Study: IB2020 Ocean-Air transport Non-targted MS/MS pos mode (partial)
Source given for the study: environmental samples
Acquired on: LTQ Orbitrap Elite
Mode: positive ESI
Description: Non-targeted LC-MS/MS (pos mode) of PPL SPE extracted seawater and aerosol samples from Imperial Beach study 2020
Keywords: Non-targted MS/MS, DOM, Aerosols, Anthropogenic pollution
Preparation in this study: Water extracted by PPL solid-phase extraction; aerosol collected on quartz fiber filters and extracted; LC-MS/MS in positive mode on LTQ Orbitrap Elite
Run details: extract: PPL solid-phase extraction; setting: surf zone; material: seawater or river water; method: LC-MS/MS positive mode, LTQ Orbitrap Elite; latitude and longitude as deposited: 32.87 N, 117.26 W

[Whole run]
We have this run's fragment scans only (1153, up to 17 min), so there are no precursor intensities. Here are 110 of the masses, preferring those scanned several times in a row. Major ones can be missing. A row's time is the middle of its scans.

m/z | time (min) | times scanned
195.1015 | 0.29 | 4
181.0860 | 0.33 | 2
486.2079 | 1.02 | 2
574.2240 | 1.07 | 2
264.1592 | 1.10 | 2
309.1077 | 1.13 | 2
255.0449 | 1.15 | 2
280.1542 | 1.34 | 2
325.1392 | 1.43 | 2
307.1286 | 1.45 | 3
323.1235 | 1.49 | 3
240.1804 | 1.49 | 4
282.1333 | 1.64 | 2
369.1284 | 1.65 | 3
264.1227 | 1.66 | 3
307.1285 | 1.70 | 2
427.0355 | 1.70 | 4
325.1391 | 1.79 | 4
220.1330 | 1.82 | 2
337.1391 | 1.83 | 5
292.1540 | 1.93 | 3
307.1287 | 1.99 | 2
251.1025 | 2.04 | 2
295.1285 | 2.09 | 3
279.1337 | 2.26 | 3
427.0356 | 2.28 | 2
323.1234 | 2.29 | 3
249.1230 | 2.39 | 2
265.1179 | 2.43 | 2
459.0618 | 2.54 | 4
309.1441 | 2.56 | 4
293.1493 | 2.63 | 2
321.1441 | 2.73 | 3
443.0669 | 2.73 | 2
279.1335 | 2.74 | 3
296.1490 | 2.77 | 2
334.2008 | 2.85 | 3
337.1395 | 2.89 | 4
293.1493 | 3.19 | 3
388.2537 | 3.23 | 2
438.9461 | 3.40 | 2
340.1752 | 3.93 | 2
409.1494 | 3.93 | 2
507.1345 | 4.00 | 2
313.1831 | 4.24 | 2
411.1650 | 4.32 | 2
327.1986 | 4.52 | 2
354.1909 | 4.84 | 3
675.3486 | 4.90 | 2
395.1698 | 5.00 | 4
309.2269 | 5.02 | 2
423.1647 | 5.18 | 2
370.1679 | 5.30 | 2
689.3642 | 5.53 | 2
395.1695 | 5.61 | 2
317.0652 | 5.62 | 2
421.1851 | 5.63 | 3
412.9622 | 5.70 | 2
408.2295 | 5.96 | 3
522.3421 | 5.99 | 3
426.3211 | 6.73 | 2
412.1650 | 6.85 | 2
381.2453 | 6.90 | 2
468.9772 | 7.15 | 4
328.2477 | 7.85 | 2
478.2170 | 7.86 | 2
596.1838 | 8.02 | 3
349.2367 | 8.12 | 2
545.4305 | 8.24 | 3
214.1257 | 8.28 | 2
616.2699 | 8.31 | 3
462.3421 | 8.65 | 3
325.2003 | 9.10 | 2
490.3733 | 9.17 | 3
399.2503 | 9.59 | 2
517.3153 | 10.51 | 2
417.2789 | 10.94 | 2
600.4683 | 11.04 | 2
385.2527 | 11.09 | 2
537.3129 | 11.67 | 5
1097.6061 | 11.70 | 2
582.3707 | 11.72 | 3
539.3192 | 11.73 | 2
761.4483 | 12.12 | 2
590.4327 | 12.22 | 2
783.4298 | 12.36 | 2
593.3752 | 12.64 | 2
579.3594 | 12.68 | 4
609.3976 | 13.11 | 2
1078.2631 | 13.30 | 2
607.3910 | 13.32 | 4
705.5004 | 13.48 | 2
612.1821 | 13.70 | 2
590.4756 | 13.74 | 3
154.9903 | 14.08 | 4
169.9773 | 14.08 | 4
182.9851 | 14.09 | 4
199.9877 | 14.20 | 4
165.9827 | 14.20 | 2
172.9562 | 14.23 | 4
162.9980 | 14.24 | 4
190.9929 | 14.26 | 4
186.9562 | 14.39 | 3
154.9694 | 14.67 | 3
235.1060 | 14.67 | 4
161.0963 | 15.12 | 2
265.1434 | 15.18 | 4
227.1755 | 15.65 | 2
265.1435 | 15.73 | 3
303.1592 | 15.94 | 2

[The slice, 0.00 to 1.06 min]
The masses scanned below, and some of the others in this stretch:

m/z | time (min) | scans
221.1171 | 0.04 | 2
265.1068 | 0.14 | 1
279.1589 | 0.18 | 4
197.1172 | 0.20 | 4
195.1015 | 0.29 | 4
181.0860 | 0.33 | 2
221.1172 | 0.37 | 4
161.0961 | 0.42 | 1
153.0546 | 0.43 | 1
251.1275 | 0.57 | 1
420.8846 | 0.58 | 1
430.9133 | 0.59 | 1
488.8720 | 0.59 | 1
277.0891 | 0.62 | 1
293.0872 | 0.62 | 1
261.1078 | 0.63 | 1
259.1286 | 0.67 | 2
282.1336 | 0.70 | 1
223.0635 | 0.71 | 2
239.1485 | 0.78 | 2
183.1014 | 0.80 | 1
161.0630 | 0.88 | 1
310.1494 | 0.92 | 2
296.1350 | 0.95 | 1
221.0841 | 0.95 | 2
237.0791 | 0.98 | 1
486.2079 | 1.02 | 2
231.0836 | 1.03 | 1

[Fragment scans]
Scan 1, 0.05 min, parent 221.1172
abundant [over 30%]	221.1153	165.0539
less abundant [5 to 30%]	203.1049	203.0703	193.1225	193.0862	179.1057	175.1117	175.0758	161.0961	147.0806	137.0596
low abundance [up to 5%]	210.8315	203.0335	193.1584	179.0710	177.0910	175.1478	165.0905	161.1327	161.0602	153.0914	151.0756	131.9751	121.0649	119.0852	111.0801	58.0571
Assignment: Ion C13H17O3+, likely [M+H]+ of C13H16O3; structure open. Confidence 0.76.
Annotated peaks: 111.0801 C7H11O+ | 119.0852 C9H11+ | 121.0649 C8H9O+ | 137.0596 C8H9O2+ loss of C5H8O | 147.0806 C10H11O+ loss of C3H6O2 | 151.0756 C9H11O2+ loss of C4H6O | 153.0914 C9H13O2+ loss of C4H4O | 161.0961 C11H13O+ loss of C2H4O2 | 165.0539 C9H9O3+ loss of C4H8 | 165.0905 C10H13O2+ loss of C3H4O | 175.1117 C12H15O+ loss of CH2O2 | 177.0910 C11H13O2+ loss of C2H4O | 179.1057 C11H15O2+ loss of C2H2O | 193.1225 C12H17O2+ loss of CO | 203.1049 C13H15O2+ loss of H2O | 221.1153 C13H17O3+ (precursor)

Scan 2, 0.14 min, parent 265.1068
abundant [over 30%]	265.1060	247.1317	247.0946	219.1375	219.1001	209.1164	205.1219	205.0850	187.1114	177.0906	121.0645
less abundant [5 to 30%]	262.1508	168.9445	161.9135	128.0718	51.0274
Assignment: Composition C14H17O5+; not identified further. Confidence 0.98.
Structure candidates for C14H16O5 [M+H]+, most likely first: Infectopyrone, COc1cc(C(C)=CC(C)=CC(=O)O)oc(=O)c1C (17%) | COC1=CC(=O)C2CC=CC(CC(=O)O)C2(C)C1=O (9%) | not listed (74%)
Annotated peaks: 121.0645 C8H9O+ | 177.0906 C11H13O2+ loss of C3H4O3 | 187.1114 C13H15O+ loss of CH2O4 | 205.0850 C12H13O3+ loss of C2H4O2 | 209.1164 C12H17O3+ loss of C2O2 | 219.1001 C13H15O3+ loss of CH2O2 | 247.0946 C14H15O4+ loss of H2O | 265.1060 C14H17O5+ (precursor)

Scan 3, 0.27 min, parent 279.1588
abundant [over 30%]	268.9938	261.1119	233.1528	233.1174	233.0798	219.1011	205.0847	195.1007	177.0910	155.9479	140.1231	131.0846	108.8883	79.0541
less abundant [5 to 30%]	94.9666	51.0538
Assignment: Composition C16H23O4+; not identified further.

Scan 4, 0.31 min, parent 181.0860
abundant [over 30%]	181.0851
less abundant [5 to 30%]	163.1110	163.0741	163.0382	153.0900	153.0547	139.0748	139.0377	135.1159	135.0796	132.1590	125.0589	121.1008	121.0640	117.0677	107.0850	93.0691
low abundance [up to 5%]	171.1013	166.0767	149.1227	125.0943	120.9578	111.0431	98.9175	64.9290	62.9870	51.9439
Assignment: Ion C10H13O3+, likely [M+H]+ of C10H12O3; structure open. Confidence 0.82.
Structure candidates for C10H12O3 [M+H]+, most likely first: COc1ccc(CCC(=O)O)cc1 (11%) | not listed (89%)
Annotated peaks: 93.0691 C7H9+ loss of C3H4O3 | 107.0850 C8H11+ loss of C2H2O3 | 111.0431 C6H7O2+ loss of C4H6O | 121.0640 C8H9O+ loss of C2H4O2 | 125.0589 C7H9O2+ loss of C3H4O | 135.0796 C9H11O+ loss of CH2O2 | 139.0377 C7H7O3+ loss of C3H6 | 139.0748 C8H11O2+ loss of C2H2O | 153.0547 C8H9O3+ loss of C2H4 | 153.0900 C9H13O2+ loss of CO | 163.0741 C10H11O2+ loss of H2O | 181.0851 C10H13O3+ (precursor)

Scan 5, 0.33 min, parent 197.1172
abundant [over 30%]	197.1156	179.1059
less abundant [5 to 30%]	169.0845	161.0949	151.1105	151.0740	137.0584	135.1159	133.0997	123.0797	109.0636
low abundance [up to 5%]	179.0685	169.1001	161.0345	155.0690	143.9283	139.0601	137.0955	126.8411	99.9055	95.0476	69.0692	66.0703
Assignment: Tentatively Loliolide, CC1(C)CC(O)CC2(C)OC(=O)C=C12 (C11H16O3, [M+H]+). Confidence 0.58.
Structure candidates for C11H16O3 [M+H]+, most likely first: Loliolide, CC1(C)CC(O)CC2(C)OC(=O)C=C12 (58%) | not listed (42%)
Annotated peaks: 69.0692 C5H9+ | 109.0636 C7H9O+ loss of C4H8O2 | 123.0797 C8H11O+ loss of C3H6O2 | 133.0997 C10H13+ loss of CH2O2 + H2O | 135.1159 C10H15+ loss of CH2O3 | 137.0584 C8H9O2+ loss of C3H8O | 137.0955 C9H13O+ loss of C2H4O2 | 151.0740 C9H11O2+ loss of C2H6O | 151.1105 C10H15O+ loss of CH2O2 | 155.0690 C8H11O3+ loss of C3H6 | 161.0949 C11H13O+ loss of 2 H2O | 169.0845 C9H13O3+ loss of C2H4 | 179.1059 C11H15O2+ loss of H2O | 197.1156 C11H17O3+ (precursor)

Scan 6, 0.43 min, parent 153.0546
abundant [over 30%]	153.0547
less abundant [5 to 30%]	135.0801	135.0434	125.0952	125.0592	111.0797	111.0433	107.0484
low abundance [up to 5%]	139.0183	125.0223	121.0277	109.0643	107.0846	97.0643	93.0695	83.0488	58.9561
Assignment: Composition C8H9O3+; not identified further. Confidence 1.00.
Annotated peaks: 83.0488 C5H7O+ loss of C3H2O2 | 97.0643 C6H9O+ loss of C2O2 | 107.0484 C7H7O+ loss of CH2O2 | 109.0643 C7H9O+ loss of CO2 | 111.0433 C6H7O2+ loss of C2H2O | 121.0277 C7H5O2+ loss of CH4O | 125.0223 C6H5O3+ loss of C2H4 | 125.0592 C7H9O2+ loss of CO | 135.0434 C8H7O2+ loss of H2O | 153.0547 C8H9O3+ (precursor)

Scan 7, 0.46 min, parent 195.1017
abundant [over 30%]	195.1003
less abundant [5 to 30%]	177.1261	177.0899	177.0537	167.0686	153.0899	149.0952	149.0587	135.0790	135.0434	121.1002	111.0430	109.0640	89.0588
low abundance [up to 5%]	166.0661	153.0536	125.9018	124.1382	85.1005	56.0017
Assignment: Ion C11H15O3+, likely [M+H]+ of C11H14O3; structure open. Confidence 0.95.
Annotated peaks: 109.0640 C7H9O+ loss of C4H6O2 | 111.0430 C6H7O2+ loss of C5H8O | 121.1002 C9H13+ loss of C2H2O3 | 135.0434 C8H7O2+ loss of C3H8O | 135.0790 C9H11O+ loss of C2H4O2 | 149.0587 C9H9O2+ loss of C2H6O | 149.0952 C10H13O+ loss of CH2O2 | 153.0536 C8H9O3+ loss of C3H6 | 153.0899 C9H13O2+ loss of C2H2O | 177.0899 C11H13O2+ loss of H2O | 195.1003 C11H15O3+ (precursor)

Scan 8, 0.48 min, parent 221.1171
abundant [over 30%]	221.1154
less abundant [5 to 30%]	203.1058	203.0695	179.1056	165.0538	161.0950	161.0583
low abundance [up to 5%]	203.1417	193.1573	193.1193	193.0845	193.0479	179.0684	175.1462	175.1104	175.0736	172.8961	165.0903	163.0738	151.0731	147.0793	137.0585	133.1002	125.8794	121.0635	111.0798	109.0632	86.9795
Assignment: Ion C13H17O3+, likely [M+H]+ of C13H16O3; structure open. Confidence 0.76.
Annotated peaks: 111.0798 C7H11O+ | 121.0635 C8H9O+ | 133.1002 C10H13+ loss of C3H4O3 | 137.0585 C8H9O2+ loss of C5H8O | 147.0793 C10H11O+ loss of C3H6O2 | 161.0583 C10H9O2+ loss of C3H8O | 161.0950 C11H13O+ loss of C2H4O2 | 163.0738 C10H11O2+ loss of C3H6O | 165.0538 C9H9O3+ loss of C4H8 | 165.0903 C10H13O2+ loss of C3H4O | 175.1104 C12H15O+ loss of CH2O2 | 179.1056 C11H15O2+ loss of C2H2O | 193.0845 C11H13O3+ loss of C2H4 | 203.1058 C13H15O2+ loss of H2O | 221.1154 C13H17O3+ (precursor)

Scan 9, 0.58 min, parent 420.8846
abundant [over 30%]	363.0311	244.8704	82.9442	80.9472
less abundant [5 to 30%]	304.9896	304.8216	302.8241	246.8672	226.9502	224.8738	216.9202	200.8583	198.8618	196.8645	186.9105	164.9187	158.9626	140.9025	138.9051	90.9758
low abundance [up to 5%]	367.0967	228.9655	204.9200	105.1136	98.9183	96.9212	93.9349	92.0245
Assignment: Reads as inorganic or metal-containing ion. Confidence 0.80.

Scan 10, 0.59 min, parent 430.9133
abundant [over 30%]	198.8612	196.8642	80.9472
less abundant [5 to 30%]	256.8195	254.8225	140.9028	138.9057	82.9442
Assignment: Reads as salt cluster ion. Confidence 0.80.

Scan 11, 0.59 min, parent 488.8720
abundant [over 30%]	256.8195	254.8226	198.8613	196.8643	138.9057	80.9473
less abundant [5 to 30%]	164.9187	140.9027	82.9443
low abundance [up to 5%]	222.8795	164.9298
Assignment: Reads as inorganic or metal-containing ion. Confidence 0.80.

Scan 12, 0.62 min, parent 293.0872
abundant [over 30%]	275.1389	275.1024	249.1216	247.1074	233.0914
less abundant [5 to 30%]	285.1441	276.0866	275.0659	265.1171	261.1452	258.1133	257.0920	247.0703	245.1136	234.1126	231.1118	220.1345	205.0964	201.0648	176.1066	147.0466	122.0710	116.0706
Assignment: Fragments with one fitting formula: 122.0710 C6H8N3+, 116.0706 C5H10NO2+.

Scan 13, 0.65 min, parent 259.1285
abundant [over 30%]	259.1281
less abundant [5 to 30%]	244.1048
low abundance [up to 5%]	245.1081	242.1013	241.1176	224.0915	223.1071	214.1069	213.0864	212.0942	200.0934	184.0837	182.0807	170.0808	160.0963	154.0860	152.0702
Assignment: Ion formula probably C11H19N2O5+. Confidence 0.79.
Annotated peaks: 152.0702 C8H10NO2+ | 154.0860 C8H12NO2+ | 160.0963 C7H14NO3+ loss of C4H5NO2 | 170.0808 C8H12NO3+ loss of C3H7NO2 | 182.0807 C9H12NO3+ loss of C2H7NO2 | 213.0864 C9H13N2O4+ loss of C2H6O | 214.1069 C10H16NO4+ loss of CH3NO | 223.1071 C11H15N2O3+ loss of 2 H2O | 224.0915 C11H14NO4+ loss of H2O + NH3 | 241.1176 C11H17N2O4+ loss of H2O | 242.1013 C11H16NO5+ loss of NH3 | 244.1048 C10H16N2O5+• | 259.1281 C11H19N2O5+ (precursor)

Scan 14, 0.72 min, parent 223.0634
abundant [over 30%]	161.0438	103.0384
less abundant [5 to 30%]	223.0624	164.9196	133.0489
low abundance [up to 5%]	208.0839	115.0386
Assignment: Fragments with one fitting formula: 161.0438 C6H9O5+, 133.0489 C5H9O4+, 103.0384 C4H7O3+.

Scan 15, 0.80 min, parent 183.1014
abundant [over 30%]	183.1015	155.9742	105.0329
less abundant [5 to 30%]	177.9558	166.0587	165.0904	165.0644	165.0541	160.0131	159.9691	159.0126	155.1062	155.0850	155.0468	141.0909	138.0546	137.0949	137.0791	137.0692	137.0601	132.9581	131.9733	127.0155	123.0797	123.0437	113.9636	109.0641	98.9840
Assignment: Ion C10H15O3+, likely [M+H]+ of C10H14O3; structure open. Confidence 0.76.
Annotated peaks: 105.0329 C7H5O+ | 109.0641 C7H9O+ loss of C3H6O2 | 123.0437 C7H7O2+ loss of C3H8O | 123.0797 C8H11O+ loss of C2H4O2 | 137.0601 C8H9O2+ loss of C2H6O | 137.0949 C9H13O+ loss of CH2O2 | 141.0909 C8H13O2+ loss of C2H2O | 155.1062 C9H15O2+ loss of CO | 165.0904 C10H13O2+ loss of H2O | 183.1015 C10H15O3+ (precursor)

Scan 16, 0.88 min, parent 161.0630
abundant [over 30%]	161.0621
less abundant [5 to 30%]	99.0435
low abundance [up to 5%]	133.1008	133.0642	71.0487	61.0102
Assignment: Ion formula probably C7H13O2S+. Confidence 0.84.
Structure candidates for C7H13O2S [M]+, most likely first: [(E)-4-methoxy-4-oxobut-2-enyl]-dimethylsulfanium, COC(=O)C=CC[S+](C)C (10%) | C=C(C[S+](C)C)C(=O)OC (in silico) (5%) | CC(=O)C(=O)CC[S+](C)C (in silico) (4%) | not listed (81%)
Annotated peaks: 61.0102 C2H5S+ | 71.0487 C4H7O+ loss of C3H6OS | 99.0435 C5H7O2+ loss of C2H6S | 161.0621 C7H13O2S+ (precursor)

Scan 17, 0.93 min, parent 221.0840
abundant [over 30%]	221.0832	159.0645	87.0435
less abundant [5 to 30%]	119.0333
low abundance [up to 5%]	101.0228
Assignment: Ion formula probably C9H17O4S+. Confidence 0.67.
Structure candidates for C9H17O4S [M]+, most likely first: COC(=O)CC(=O)OCCC[S+](C)C (in silico) (10%) | C[S+](C)CCCOC(=O)CCC(=O)O (in silico) (3%) | not listed (87%)
Annotated peaks: 87.0435 C4H7O2+ | 119.0333 C4H7O4+ | 159.0645 C7H11O4+ loss of C2H6S | 221.0832 C9H17O4S+ (precursor)

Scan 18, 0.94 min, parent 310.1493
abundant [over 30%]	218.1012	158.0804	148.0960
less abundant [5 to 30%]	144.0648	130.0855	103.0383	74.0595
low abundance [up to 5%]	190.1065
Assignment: Ion C12H24NO8+, likely [M+H]+ of C12H23NO8; structure open. Confidence 0.91.
Structure candidates for C12H23NO8 [M+H]+, most likely first: COC1OC(CC2(CO)NCC(O)C2O)C(O)C(O)C1O (7%) | COC1OC(CN2CC(O)C(O)C2CO)C(O)C(O)C1O (5%) | not listed (88%)
Annotated peaks: 74.0595 C3H8NO+ | 103.0383 C4H7O3+ | 130.0855 C6H12NO2+ | 144.0648 C6H10NO3+ | 148.0960 C6H14NO3+ | 158.0804 C7H12NO3+ | 218.1012 C9H16NO5+ loss of C3H8O3

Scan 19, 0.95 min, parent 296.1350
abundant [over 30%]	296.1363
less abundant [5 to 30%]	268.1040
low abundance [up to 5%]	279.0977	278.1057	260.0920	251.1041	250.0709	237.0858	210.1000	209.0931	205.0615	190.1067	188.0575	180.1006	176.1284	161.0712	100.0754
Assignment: Neutral losses: C2H4 to 268.1040. Fragments with one fitting formula: 100.0754 C5H10NO+.

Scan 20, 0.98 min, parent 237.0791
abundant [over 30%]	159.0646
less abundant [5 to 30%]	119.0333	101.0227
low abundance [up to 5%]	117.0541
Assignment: Tentative formulas, best first: C9H17O5S+ 0.86. Top candidate: [M+H]+ of C9H16O5S. Under C9H17O5S+: fragments: 159.0646 C7H11O4+, 119.0333 C4H7O4+, 101.0227 C4H5O3+.

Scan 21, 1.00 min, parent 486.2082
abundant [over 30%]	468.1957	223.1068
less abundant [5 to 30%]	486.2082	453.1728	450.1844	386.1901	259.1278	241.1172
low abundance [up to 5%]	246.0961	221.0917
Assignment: Ion formula probably C21H32N3O10+. Confidence 0.59.
Annotated peaks: 223.1068 C11H15N2O3+ | 241.1172 C11H17N2O4+ | 246.0961 C10H16NO6+ | 259.1278 C11H19N2O5+ | 386.1901 C17H28N3O7+ | 450.1844 C21H28N3O8+ loss of 2 H2O | 468.1957 C21H30N3O9+ loss of H2O | 486.2082 C21H32N3O10+ (precursor)

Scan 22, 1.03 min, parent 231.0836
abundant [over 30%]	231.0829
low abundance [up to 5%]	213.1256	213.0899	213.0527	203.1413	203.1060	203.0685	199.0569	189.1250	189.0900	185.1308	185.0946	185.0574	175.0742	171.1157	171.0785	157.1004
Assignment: Composition C8H16NaO6+; not identified further. This ion alone may not settle the call.

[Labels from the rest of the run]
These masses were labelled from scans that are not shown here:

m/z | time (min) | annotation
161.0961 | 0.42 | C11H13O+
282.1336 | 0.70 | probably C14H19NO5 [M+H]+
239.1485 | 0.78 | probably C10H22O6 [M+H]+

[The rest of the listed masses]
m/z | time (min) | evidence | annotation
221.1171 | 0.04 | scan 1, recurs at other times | probably C13H16O3 [M+H]+ (perhaps background, or a peak's tail)
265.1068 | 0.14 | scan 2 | C14H17O5+
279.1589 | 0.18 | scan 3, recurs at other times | probably C16H23O4+ (perhaps background, or a peak's tail)
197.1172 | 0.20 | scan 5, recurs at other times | tentatively Loliolide, C11H16O3 [M+H]+ (perhaps background, or a peak's tail)
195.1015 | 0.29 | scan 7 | probably C11H14O3 [M+H]+
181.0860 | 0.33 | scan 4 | probably C10H12O3 [M+H]+
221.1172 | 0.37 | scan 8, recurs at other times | probably C13H16O3 [M+H]+ (perhaps background, or a peak's tail)
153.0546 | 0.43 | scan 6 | C8H9O3+
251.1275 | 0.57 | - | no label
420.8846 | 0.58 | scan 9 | probably an inorganic or metal-containing ion
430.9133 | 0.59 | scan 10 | probably a salt cluster ion
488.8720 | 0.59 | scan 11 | probably an inorganic or metal-containing ion
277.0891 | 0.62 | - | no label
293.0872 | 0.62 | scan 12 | no label
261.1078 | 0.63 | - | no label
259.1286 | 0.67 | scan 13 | tentatively C11H19N2O5+
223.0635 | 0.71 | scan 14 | no label
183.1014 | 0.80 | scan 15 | probably C10H14O3 [M+H]+
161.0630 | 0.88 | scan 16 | tentatively C7H13O2S+
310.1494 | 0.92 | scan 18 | probably C12H23NO8 [M+H]+
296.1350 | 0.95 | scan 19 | no label
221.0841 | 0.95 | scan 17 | tentatively C9H17O4S+
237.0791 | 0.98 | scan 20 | no label
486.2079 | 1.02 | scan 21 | tentatively C21H32N3O10+
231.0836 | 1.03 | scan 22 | probably C8H16NaO6+